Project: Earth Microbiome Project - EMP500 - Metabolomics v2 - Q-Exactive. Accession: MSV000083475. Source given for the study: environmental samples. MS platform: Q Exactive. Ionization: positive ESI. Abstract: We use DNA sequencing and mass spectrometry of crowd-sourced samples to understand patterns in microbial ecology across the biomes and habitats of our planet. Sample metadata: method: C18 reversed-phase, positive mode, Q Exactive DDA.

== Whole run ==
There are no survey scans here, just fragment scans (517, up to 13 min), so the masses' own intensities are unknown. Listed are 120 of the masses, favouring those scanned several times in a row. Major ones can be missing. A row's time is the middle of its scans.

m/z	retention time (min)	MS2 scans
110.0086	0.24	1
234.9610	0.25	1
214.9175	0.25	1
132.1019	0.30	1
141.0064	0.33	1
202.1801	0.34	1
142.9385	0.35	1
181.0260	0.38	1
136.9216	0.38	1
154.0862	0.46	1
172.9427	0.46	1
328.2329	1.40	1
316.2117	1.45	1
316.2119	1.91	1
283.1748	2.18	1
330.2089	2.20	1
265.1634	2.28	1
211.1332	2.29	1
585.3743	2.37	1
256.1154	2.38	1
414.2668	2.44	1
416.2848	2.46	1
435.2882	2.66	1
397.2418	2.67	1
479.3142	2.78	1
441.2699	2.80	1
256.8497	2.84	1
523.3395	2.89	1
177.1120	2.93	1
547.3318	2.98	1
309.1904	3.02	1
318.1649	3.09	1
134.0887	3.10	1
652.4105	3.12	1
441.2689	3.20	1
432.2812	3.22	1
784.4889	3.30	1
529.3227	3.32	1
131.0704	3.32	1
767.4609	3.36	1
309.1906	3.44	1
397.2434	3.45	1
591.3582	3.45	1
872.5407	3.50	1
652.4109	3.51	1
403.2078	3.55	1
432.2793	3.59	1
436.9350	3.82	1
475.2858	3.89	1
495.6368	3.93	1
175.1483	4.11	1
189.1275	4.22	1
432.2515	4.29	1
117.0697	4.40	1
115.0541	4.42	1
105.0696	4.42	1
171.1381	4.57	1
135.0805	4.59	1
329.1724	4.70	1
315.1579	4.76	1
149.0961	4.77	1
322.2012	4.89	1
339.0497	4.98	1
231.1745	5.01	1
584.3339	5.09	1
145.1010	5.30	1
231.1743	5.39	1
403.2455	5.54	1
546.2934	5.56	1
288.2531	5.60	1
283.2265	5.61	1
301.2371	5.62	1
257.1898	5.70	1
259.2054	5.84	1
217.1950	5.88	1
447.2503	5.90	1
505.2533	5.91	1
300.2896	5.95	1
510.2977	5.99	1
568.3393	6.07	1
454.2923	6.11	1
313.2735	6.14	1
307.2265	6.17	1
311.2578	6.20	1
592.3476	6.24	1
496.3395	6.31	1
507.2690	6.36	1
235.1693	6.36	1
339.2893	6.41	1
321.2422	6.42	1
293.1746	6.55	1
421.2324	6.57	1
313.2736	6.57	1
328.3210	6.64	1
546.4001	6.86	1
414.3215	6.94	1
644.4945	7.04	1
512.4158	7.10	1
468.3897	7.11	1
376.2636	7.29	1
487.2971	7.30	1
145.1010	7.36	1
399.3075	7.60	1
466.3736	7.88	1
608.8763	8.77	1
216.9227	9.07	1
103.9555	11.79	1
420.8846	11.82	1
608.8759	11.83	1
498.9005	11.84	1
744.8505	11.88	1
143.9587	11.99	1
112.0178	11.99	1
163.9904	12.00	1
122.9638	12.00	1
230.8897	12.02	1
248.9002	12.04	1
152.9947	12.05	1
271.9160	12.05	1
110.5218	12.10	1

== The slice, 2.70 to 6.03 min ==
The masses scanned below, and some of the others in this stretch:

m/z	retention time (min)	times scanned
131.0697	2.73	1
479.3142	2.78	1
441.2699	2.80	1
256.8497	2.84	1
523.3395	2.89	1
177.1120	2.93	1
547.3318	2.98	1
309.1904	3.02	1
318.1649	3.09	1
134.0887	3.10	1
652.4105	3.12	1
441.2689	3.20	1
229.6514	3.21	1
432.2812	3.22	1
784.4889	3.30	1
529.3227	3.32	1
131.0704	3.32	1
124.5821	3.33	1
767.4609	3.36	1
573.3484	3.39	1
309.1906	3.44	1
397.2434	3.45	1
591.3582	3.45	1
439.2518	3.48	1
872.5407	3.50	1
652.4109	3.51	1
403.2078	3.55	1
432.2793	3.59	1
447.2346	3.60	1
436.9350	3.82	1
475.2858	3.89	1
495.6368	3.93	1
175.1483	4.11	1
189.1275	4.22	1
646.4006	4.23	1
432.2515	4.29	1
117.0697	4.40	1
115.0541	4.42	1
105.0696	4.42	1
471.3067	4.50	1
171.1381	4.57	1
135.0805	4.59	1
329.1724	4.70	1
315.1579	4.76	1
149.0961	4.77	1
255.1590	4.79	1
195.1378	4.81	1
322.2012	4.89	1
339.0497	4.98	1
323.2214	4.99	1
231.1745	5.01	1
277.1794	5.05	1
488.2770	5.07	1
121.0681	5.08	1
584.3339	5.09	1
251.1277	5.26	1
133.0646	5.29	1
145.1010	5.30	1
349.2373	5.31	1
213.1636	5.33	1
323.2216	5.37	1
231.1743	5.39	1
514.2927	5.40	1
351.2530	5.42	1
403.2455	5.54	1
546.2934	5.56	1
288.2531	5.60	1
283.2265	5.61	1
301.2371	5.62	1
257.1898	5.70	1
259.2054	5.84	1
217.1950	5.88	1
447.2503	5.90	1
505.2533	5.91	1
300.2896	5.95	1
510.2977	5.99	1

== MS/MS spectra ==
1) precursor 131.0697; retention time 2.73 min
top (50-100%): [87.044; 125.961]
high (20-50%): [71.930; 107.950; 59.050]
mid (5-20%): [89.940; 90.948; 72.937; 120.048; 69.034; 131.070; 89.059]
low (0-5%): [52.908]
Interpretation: Best ion formula, uncertain: C6H11O3+. Another ion of the same compound would help confirm this. Much of the strong signal is not assigned to this ion.

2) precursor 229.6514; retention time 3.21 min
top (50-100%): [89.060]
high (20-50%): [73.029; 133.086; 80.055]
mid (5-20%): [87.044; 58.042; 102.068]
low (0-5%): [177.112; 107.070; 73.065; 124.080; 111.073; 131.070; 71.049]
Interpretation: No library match. No confident formula.

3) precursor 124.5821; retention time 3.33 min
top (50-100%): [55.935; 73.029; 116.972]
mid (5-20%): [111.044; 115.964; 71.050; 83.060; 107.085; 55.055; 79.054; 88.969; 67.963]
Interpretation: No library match. No confident formula.

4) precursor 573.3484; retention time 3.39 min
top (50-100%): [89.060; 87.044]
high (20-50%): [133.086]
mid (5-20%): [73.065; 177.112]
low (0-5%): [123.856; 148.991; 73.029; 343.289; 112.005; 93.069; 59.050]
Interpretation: Tentatively HO-PEG13-OH, OCCOCCOCCOCCOCCOCCOCCOCCOCCOCCOCCOCCOCCO (C26H54O14, [M+H-H2O]+). Another ion of the same compound would help confirm this.
Assigned peaks: 73.065 C4H9O+; 87.044 C4H7O2+; 89.060 C4H9O2+; 133.086 C6H13O3+; 177.112 C8H17O4+

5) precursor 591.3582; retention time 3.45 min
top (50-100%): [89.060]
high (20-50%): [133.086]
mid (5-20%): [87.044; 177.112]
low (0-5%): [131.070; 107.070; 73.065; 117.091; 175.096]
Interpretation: Comes out with scan 4, and together they fit one molecule, C26H54O14, as [M+H-H2O]+ there and [M+H]+ here. Putatively HO-PEG13-OH (C26H54O14, [M+H]+): OCCOCCOCCOCCOCCOCCOCCOCCOCCOCCOCCOCCOCCO.
Assigned peaks: 87.044 C4H7O2+; 89.060 C4H9O2+ from *CCOCCO; 117.091 C6H13O2+; 131.070 C6H11O3+; 133.086 C6H13O3+ from *CCOCCOCCO; 175.096 C8H15O4+; 177.112 C8H17O4+ from *CCOCCOCCOCCO

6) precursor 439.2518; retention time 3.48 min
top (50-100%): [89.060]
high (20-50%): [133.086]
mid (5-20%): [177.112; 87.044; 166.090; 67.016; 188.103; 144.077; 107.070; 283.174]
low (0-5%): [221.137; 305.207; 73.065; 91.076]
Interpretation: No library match. No confident formula. Fragments with one fitting formula: 144.077 C5H10N3O2+, 133.086 C6H13O3+, 107.070 C4H11O3+, 89.060 C4H9O2+, 87.044 C4H7O2+. Possible markers: 133.086 (polyethylene glycol unit), 89.060 (polyethylene glycol unit).

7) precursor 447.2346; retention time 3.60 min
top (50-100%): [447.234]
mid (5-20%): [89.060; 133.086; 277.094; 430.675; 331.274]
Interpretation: Best ion formula, uncertain: C23H36NaO7+. Another ion of the same compound would help confirm this.
Assigned peaks: 89.060 C4H9O2+; 133.086 C6H13O3+; 447.234 C23H36NaO7+ precursor

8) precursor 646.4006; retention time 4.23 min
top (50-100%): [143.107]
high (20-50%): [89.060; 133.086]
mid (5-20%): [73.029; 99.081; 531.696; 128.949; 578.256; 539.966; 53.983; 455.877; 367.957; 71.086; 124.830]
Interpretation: Best ion formula, uncertain: C29H60NO14+.
Assigned peaks: 71.086 C5H11+; 73.029 C3H5O2+; 89.060 C4H9O2+; 99.081 C6H11O+; 133.086 C6H13O3+; 143.107 C8H15O2+
Ranked candidates for C29H56O14 [M+NH4]+: CCCCCC(=O)OCCOCCOCCOCCOCCOCCOCCOCCOCCOCCOCC(=O)OC (0.06); CCCCCC(=O)OCCOCCOCCOCCOCCOCCOCCOCCOCCOCCOCCC(=O)O (0.06); none of these (0.88)

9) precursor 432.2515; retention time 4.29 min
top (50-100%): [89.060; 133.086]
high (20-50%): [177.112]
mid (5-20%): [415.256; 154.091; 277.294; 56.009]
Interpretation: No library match. No confident formula. Fragments with one fitting formula: 133.086 C6H13O3+, 89.060 C4H9O2+. Possible markers: 133.086 (polyethylene glycol unit), 89.060 (polyethylene glycol unit).

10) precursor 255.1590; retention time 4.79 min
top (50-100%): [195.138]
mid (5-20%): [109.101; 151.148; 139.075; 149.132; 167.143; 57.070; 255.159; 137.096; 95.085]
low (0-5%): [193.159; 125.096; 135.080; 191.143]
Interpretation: Composition C14H23O4+; not identified further.
Assigned peaks: 57.070 C4H9+; 95.085 C7H11+; 109.101 C8H13+; 125.096 C8H13O+; 135.080 C9H11O+; 137.096 C9H13O+; 139.075 C8H11O2+; 149.132 C11H17+; 151.148 C11H19+; 167.143 C11H19O+ (loss of C3H4O3); 191.143 C13H19O+ (loss of CH2O2 + H2O); 193.159 C13H21O+ (loss of CH2O3); 195.138 C12H19O2+ (loss of C2H4O2); 255.159 C14H23O4+ precursor

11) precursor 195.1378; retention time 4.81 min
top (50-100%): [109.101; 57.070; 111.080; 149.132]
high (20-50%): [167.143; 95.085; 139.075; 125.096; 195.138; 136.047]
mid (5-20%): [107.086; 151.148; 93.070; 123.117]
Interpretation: Composition C12H19O2+; not identified further.
Assigned peaks: 57.070 C4H9+; 93.070 C7H9+; 95.085 C7H11+; 107.086 C8H11+ (loss of C4H8O2); 109.101 C8H13+ (loss of C4H6O2); 111.080 C7H11O+ (loss of C5H8O); 123.117 C9H15+ (loss of C3H4O2); 125.096 C8H13O+ (loss of C4H6O); 139.075 C8H11O2+ (loss of C4H8); 149.132 C11H17+ (loss of CH2O2); 151.148 C11H19+ (loss of CO2); 167.143 C11H19O+ (loss of CO); 195.138 C12H19O2+ precursor

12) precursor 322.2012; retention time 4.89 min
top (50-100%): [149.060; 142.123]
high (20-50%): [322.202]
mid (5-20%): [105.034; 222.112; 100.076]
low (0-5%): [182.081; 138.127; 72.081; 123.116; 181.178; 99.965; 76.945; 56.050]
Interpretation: C18H28NO4+; most likely C18H27NO4 as [M+H]+. No structure assigned. Class: Benzene and substituted derivatives.
Assigned peaks: 100.076 C5H10NO+; 105.034 C7H5O+; 142.123 C8H16NO+; 149.060 C9H9O2+; 222.112 C12H16NO3+; 322.202 C18H28NO4+ precursor
Ranked candidates for C18H27NO4 [M+H]+: CC1(C)CC(O)CC(C)(C)N1OCCOC(=O)c1ccccc1 (in silico) (0.19); none of these (0.81)

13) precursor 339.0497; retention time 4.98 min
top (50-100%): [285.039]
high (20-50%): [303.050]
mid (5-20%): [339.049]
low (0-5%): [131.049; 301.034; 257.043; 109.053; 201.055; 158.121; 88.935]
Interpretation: Best ion formula, uncertain: C18H11O7+.
Assigned peaks: 285.039 C15H9O6+ (loss of C3H2O); 339.049 C18H11O7+ precursor

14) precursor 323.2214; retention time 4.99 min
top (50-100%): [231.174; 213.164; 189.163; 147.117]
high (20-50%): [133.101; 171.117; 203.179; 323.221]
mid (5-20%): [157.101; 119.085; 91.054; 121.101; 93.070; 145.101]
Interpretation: Composition C19H31O4+; not identified further.
Assigned peaks: 91.054 C7H7+; 93.070 C7H9+; 119.085 C9H11+; 121.101 C9H13+; 133.101 C10H13+; 145.101 C11H13+; 147.117 C11H15+; 157.101 C12H13+; 171.117 C13H15+; 189.163 C14H21+; 203.179 C15H23+; 213.164 C16H21+; 231.174 C16H23O+ (loss of C3H8O3); 323.221 C19H31O4+ precursor

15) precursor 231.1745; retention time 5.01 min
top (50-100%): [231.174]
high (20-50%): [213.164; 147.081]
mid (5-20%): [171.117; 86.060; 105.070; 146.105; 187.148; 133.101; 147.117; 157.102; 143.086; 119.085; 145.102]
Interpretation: Composition C16H23O+; not identified further.
Assigned peaks: 105.070 C8H9+; 119.085 C9H11+; 133.101 C10H13+ (loss of C6H10O); 143.086 C11H11+ (loss of C5H12O); 145.102 C11H13+ (loss of C5H10O); 147.081 C10H11O+ (loss of C6H12); 147.117 C11H15+ (loss of C5H8O); 157.102 C12H13+ (loss of C4H10O); 171.117 C13H15+ (loss of C3H8O); 187.148 C14H19+ (loss of C2H4O); 213.164 C16H21+ (loss of H2O); 231.174 C16H23O+ precursor

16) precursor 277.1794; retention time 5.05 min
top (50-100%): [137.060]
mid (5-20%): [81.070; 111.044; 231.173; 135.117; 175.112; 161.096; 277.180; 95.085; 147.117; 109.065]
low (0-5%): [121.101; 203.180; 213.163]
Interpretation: Composition C17H25O3+; not identified further.
Assigned peaks: 81.070 C6H9+; 95.085 C7H11+; 109.065 C7H9O+; 111.044 C6H7O2+; 121.101 C9H13+; 135.117 C10H15+; 137.060 C8H9O2+; 147.117 C11H15+; 161.096 C11H13O+; 175.112 C12H15O+; 203.180 C15H23+ (loss of C2H2O3); 231.173 C16H23O+ (loss of CH2O2); 277.180 C17H25O3+ precursor

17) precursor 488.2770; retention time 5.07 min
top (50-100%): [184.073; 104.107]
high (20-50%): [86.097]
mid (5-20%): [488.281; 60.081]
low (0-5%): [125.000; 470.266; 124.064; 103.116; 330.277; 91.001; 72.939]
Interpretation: LPC 16:4, C24H42NO7P, [M+H]+; lysophosphatidylcholine by its class-specific fragments. The chain is known only by its carbons and double bonds.
Assigned peaks: 60.081 C3H10N+; 86.097 C5H12N+; 104.107 C5H14NO+; 125.000 C2H6O4P+; 184.073 C5H15NO4P+; 488.281 C24H43NO7P+ precursor

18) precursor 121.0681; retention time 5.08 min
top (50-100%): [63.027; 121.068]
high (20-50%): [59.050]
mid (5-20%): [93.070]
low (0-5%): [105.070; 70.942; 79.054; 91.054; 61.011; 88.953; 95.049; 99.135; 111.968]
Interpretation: C5H13OS+; most likely C5H13OS as [M]+. No structure assigned.
Assigned peaks: 59.050 C3H7O+ (loss of C2H6S); 63.027 C2H7S+ (loss of C3H6O); 121.068 C5H13OS+ precursor
Ranked candidates for C5H13OS [M]+: 2-hydroxypropyl(dimethyl)sulfanium, CC(O)C[S+](C)C (0.15); CCC(O)[S+](C)C (in silico) (0.06); CC(CO)[S+](C)C (in silico) (0.06); 3-hydroxypropyl(dimethyl)sulfanium, C[S+](C)CCCO (0.03); none of these (0.70)

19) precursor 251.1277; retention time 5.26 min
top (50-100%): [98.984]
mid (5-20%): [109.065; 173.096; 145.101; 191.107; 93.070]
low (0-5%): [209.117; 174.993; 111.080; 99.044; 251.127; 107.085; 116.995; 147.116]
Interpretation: Best ion formula, uncertain: C14H19O4+. Much of the strong signal is not assigned to this ion.

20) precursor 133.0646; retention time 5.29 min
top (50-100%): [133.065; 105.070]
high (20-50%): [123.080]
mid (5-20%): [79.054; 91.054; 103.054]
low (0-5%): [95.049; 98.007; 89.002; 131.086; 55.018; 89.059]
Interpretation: Composition C9H9O+; not identified further.
Assigned peaks: 79.054 C6H7+ (loss of C3H2O); 91.054 C7H7+ (loss of C2H2O); 103.054 C8H7+ (loss of CH2O); 105.070 C8H9+ (loss of CO); 133.065 C9H9O+ precursor

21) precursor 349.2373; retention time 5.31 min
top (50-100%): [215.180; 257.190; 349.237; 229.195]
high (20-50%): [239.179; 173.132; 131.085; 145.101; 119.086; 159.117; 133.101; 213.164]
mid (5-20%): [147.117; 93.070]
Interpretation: Composition C21H33O4+; not identified further.
Assigned peaks: 93.070 C7H9+; 119.086 C9H11+; 131.085 C10H11+; 133.101 C10H13+; 145.101 C11H13+; 147.117 C11H15+; 159.117 C12H15+; 173.132 C13H17+; 213.164 C16H21+; 215.180 C16H23+; 229.195 C17H25+; 239.179 C18H23+; 257.190 C18H25O+ (loss of C3H8O3); 349.237 C21H33O4+ precursor

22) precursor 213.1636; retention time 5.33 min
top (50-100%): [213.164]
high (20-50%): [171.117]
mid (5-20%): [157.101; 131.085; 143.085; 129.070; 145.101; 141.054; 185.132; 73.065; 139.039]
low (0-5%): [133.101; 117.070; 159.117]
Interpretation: Composition C16H21+; not identified further.
Assigned peaks: 117.070 C9H9+ (loss of C7H12); 129.070 C10H9+ (loss of C6H12); 131.085 C10H11+ (loss of C6H10); 133.101 C10H13+ (loss of C6H8); 143.085 C11H11+ (loss of C5H10); 145.101 C11H13+ (loss of C5H8); 157.101 C12H13+ (loss of C4H8); 159.117 C12H15+ (loss of C4H6); 171.117 C13H15+ (loss of C3H6); 185.132 C14H17+ (loss of C2H4); 213.164 C16H21+ precursor

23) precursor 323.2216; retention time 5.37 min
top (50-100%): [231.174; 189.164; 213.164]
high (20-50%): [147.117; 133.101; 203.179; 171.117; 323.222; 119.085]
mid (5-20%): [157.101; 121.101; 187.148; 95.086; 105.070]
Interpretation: Composition C19H31O4+; not identified further.
Assigned peaks: 95.086 C7H11+; 105.070 C8H9+; 119.085 C9H11+; 121.101 C9H13+; 133.101 C10H13+; 147.117 C11H15+; 157.101 C12H13+; 171.117 C13H15+; 187.148 C14H19+; 189.164 C14H21+; 203.179 C15H23+; 213.164 C16H21+; 231.174 C16H23O+ (loss of C3H8O3); 323.222 C19H31O4+ precursor

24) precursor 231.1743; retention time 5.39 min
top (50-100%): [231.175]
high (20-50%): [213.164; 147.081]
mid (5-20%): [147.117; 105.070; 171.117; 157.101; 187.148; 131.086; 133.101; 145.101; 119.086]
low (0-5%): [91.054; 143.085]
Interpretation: Composition C16H23O+; not identified further.
Assigned peaks: 91.054 C7H7+; 105.070 C8H9+; 119.086 C9H11+; 131.086 C10H11+; 133.101 C10H13+ (loss of C6H10O); 143.085 C11H11+ (loss of C5H12O); 145.101 C11H13+ (loss of C5H10O); 147.081 C10H11O+ (loss of C6H12); 147.117 C11H15+ (loss of C5H8O); 157.101 C12H13+ (loss of C4H10O); 171.117 C13H15+ (loss of C3H8O); 187.148 C14H19+ (loss of C2H4O); 213.164 C16H21+ (loss of H2O); 231.175 C16H23O+ precursor

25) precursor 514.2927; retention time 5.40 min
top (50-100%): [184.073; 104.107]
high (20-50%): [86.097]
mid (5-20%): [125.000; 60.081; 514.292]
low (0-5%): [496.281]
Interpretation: Fragments are those of a lysophosphatidylcholine. Mass fits LPC 18:5, C26H44NO7P, as [M+H]+.
Assigned peaks: 60.081 C3H10N+; 86.097 C5H12N+; 104.107 C5H14NO+; 125.000 C2H6O4P+; 184.073 C5H15NO4P+; 496.281 C26H43NO6P+ (loss of H2O); 514.292 C26H45NO7P+ precursor

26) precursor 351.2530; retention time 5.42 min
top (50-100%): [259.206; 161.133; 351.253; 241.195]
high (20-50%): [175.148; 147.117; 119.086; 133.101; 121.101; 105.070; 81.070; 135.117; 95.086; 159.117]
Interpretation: Composition C21H35O4+; not identified further.
Assigned peaks: 81.070 C6H9+; 95.086 C7H11+; 105.070 C8H9+; 119.086 C9H11+; 121.101 C9H13+; 133.101 C10H13+; 135.117 C10H15+; 147.117 C11H15+; 159.117 C12H15+; 161.133 C12H17+; 175.148 C13H19+; 241.195 C18H25+; 259.206 C18H27O+ (loss of C3H8O3); 351.253 C21H35O4+ precursor

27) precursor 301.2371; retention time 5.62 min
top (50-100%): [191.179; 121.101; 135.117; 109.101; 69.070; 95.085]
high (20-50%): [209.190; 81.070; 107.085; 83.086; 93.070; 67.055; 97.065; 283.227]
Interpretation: Tentatively the lipid MG 14:1 (C17H32O4, [M+H]+).
Assigned peaks: 67.055 C5H7+; 69.070 C5H9+; 81.070 C6H9+; 83.086 C6H11+; 93.070 C7H9+; 95.085 C7H11+; 97.065 C6H9O+; 107.085 C8H11+; 109.101 C8H13+; 121.101 C9H13+; 135.117 C10H15+; 191.179 C14H23+; 209.190 C14H25O+ (loss of C3H8O3); 283.227 C17H31O3+ (loss of H2O)

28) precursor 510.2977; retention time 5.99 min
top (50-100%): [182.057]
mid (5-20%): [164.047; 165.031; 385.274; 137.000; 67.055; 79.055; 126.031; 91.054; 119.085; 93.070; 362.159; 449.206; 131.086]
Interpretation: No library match. Formula candidates: C27H45NO6P+ 0.53. Top candidate: [M+H]+ of C27H44NO6P. If C27H45NO6P+: peaks explained: 385.274 C25H37O3+, 182.057 C5H13NO4P+, 165.031 C5H10O4P+, 164.047 C5H11NO3P+, 137.000 C3H6O4P+, 131.086 C10H11+, 126.031 C2H9NO3P+, 119.085 C9H11+, 93.070 C7H9+, 91.054 C7H7+, 79.055 C6H7+, 67.055 C5H7+.

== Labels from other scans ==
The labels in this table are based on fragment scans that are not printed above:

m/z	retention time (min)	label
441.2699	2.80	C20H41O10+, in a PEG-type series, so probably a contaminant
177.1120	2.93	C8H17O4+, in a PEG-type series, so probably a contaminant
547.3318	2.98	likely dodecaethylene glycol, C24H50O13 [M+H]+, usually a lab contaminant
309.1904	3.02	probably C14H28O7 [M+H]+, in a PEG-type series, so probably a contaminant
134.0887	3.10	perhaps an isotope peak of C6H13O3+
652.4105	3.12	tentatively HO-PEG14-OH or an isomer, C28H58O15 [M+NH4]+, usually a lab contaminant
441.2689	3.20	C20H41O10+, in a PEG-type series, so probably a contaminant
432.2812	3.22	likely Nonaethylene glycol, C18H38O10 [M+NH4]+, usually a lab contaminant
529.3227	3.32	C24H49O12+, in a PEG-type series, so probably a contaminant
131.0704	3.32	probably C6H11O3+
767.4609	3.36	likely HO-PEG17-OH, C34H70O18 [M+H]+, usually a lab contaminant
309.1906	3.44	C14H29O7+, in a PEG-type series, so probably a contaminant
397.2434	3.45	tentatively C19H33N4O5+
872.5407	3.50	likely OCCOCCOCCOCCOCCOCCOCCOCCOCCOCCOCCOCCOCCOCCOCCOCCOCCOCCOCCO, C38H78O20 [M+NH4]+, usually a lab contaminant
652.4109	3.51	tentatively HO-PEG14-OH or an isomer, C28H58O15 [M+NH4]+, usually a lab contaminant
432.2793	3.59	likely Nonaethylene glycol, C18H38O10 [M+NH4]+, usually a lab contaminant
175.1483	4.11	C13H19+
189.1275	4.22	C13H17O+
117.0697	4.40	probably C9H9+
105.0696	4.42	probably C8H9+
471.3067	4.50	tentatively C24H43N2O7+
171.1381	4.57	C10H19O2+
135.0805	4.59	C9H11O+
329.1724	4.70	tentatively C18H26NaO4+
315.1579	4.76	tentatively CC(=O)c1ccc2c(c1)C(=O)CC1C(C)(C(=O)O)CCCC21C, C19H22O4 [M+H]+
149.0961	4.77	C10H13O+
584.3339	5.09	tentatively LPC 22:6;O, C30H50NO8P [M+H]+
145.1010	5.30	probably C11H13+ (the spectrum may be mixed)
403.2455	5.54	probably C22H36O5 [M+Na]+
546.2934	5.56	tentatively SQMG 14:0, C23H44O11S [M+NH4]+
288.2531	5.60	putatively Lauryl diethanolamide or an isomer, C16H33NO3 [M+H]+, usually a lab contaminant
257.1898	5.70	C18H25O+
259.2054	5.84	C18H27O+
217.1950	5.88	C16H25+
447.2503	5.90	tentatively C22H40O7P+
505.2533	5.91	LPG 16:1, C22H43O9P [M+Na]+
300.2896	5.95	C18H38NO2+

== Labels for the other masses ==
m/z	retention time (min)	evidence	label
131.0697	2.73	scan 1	tentatively C6H11O3+ (the spectrum may be mixed)
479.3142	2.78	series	likely an ethoxylated polymer, one of a series 44.026 Da apart in neutral mass
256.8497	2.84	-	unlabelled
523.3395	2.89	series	likely an ethoxylated polymer, one of a series 44.026 Da apart in neutral mass
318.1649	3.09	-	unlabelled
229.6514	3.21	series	likely an ethoxylated polymer, one of a series 44.026 Da apart in neutral mass
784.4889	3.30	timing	probably [M+NH4]+ of the molecule that gives 767.4609 (likely HO-PEG17-OH), usually a lab contaminant
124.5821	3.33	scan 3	unlabelled
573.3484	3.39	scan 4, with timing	probably [M+H-H2O]+ of the molecule that gives 591.3582 (putatively HO-PEG13-OH), usually a lab contaminant
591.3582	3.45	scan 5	putatively HO-PEG13-OH, C26H54O14 [M+H]+, usually a lab contaminant
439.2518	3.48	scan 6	unlabelled
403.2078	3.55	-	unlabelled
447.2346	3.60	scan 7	tentatively C23H36NaO7+
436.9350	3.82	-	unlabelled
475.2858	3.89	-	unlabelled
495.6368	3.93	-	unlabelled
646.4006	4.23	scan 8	tentatively C29H60NO14+
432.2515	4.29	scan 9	unlabelled
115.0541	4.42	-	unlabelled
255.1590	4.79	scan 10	C14H23O4+
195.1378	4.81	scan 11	C12H19O2+
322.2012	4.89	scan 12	probably C18H27NO4 [M+H]+
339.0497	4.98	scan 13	tentatively C18H11O7+
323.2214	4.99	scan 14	C19H31O4+
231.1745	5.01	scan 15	C16H23O+
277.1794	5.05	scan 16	C17H25O3+
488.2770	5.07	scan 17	LPC 16:4, C24H42NO7P [M+H]+
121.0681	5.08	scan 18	probably C5H13OS [M]+
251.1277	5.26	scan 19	tentatively C14H19O4+ (the spectrum may be mixed)
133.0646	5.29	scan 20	C9H9O+
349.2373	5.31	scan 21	C21H33O4+
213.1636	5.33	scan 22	C16H21+
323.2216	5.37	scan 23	C19H31O4+
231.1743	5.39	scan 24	C16H23O+
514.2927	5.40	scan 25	LPC 18:5, C26H44NO7P [M+H]+
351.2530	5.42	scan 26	C21H35O4+
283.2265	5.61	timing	probably [M+H-H2O]+ of the molecule that gives 301.2371 (tentatively MG 14:1)
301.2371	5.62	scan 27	tentatively MG 14:1, C17H32O4 [M+H]+
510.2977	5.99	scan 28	unlabelled

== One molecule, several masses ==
- At 3.36 min, 2 masses probably come from one molecule, likely HO-PEG17-OH (C34H70O18), usually a lab contaminant: 767.4609 [M+H]+ and 784.4889 [M+NH4]+.
- At 3.45 min, 2 masses probably come from one molecule, putatively HO-PEG13-OH (C26H54O14), usually a lab contaminant: 591.3582 [M+H]+ and 573.3484 [M+H-H2O]+.
- At 5.62 min, 2 masses probably come from one molecule, tentatively MG 14:1 (C17H32O4): 301.2371 [M+H]+ and 283.2265 [M+H-H2O]+.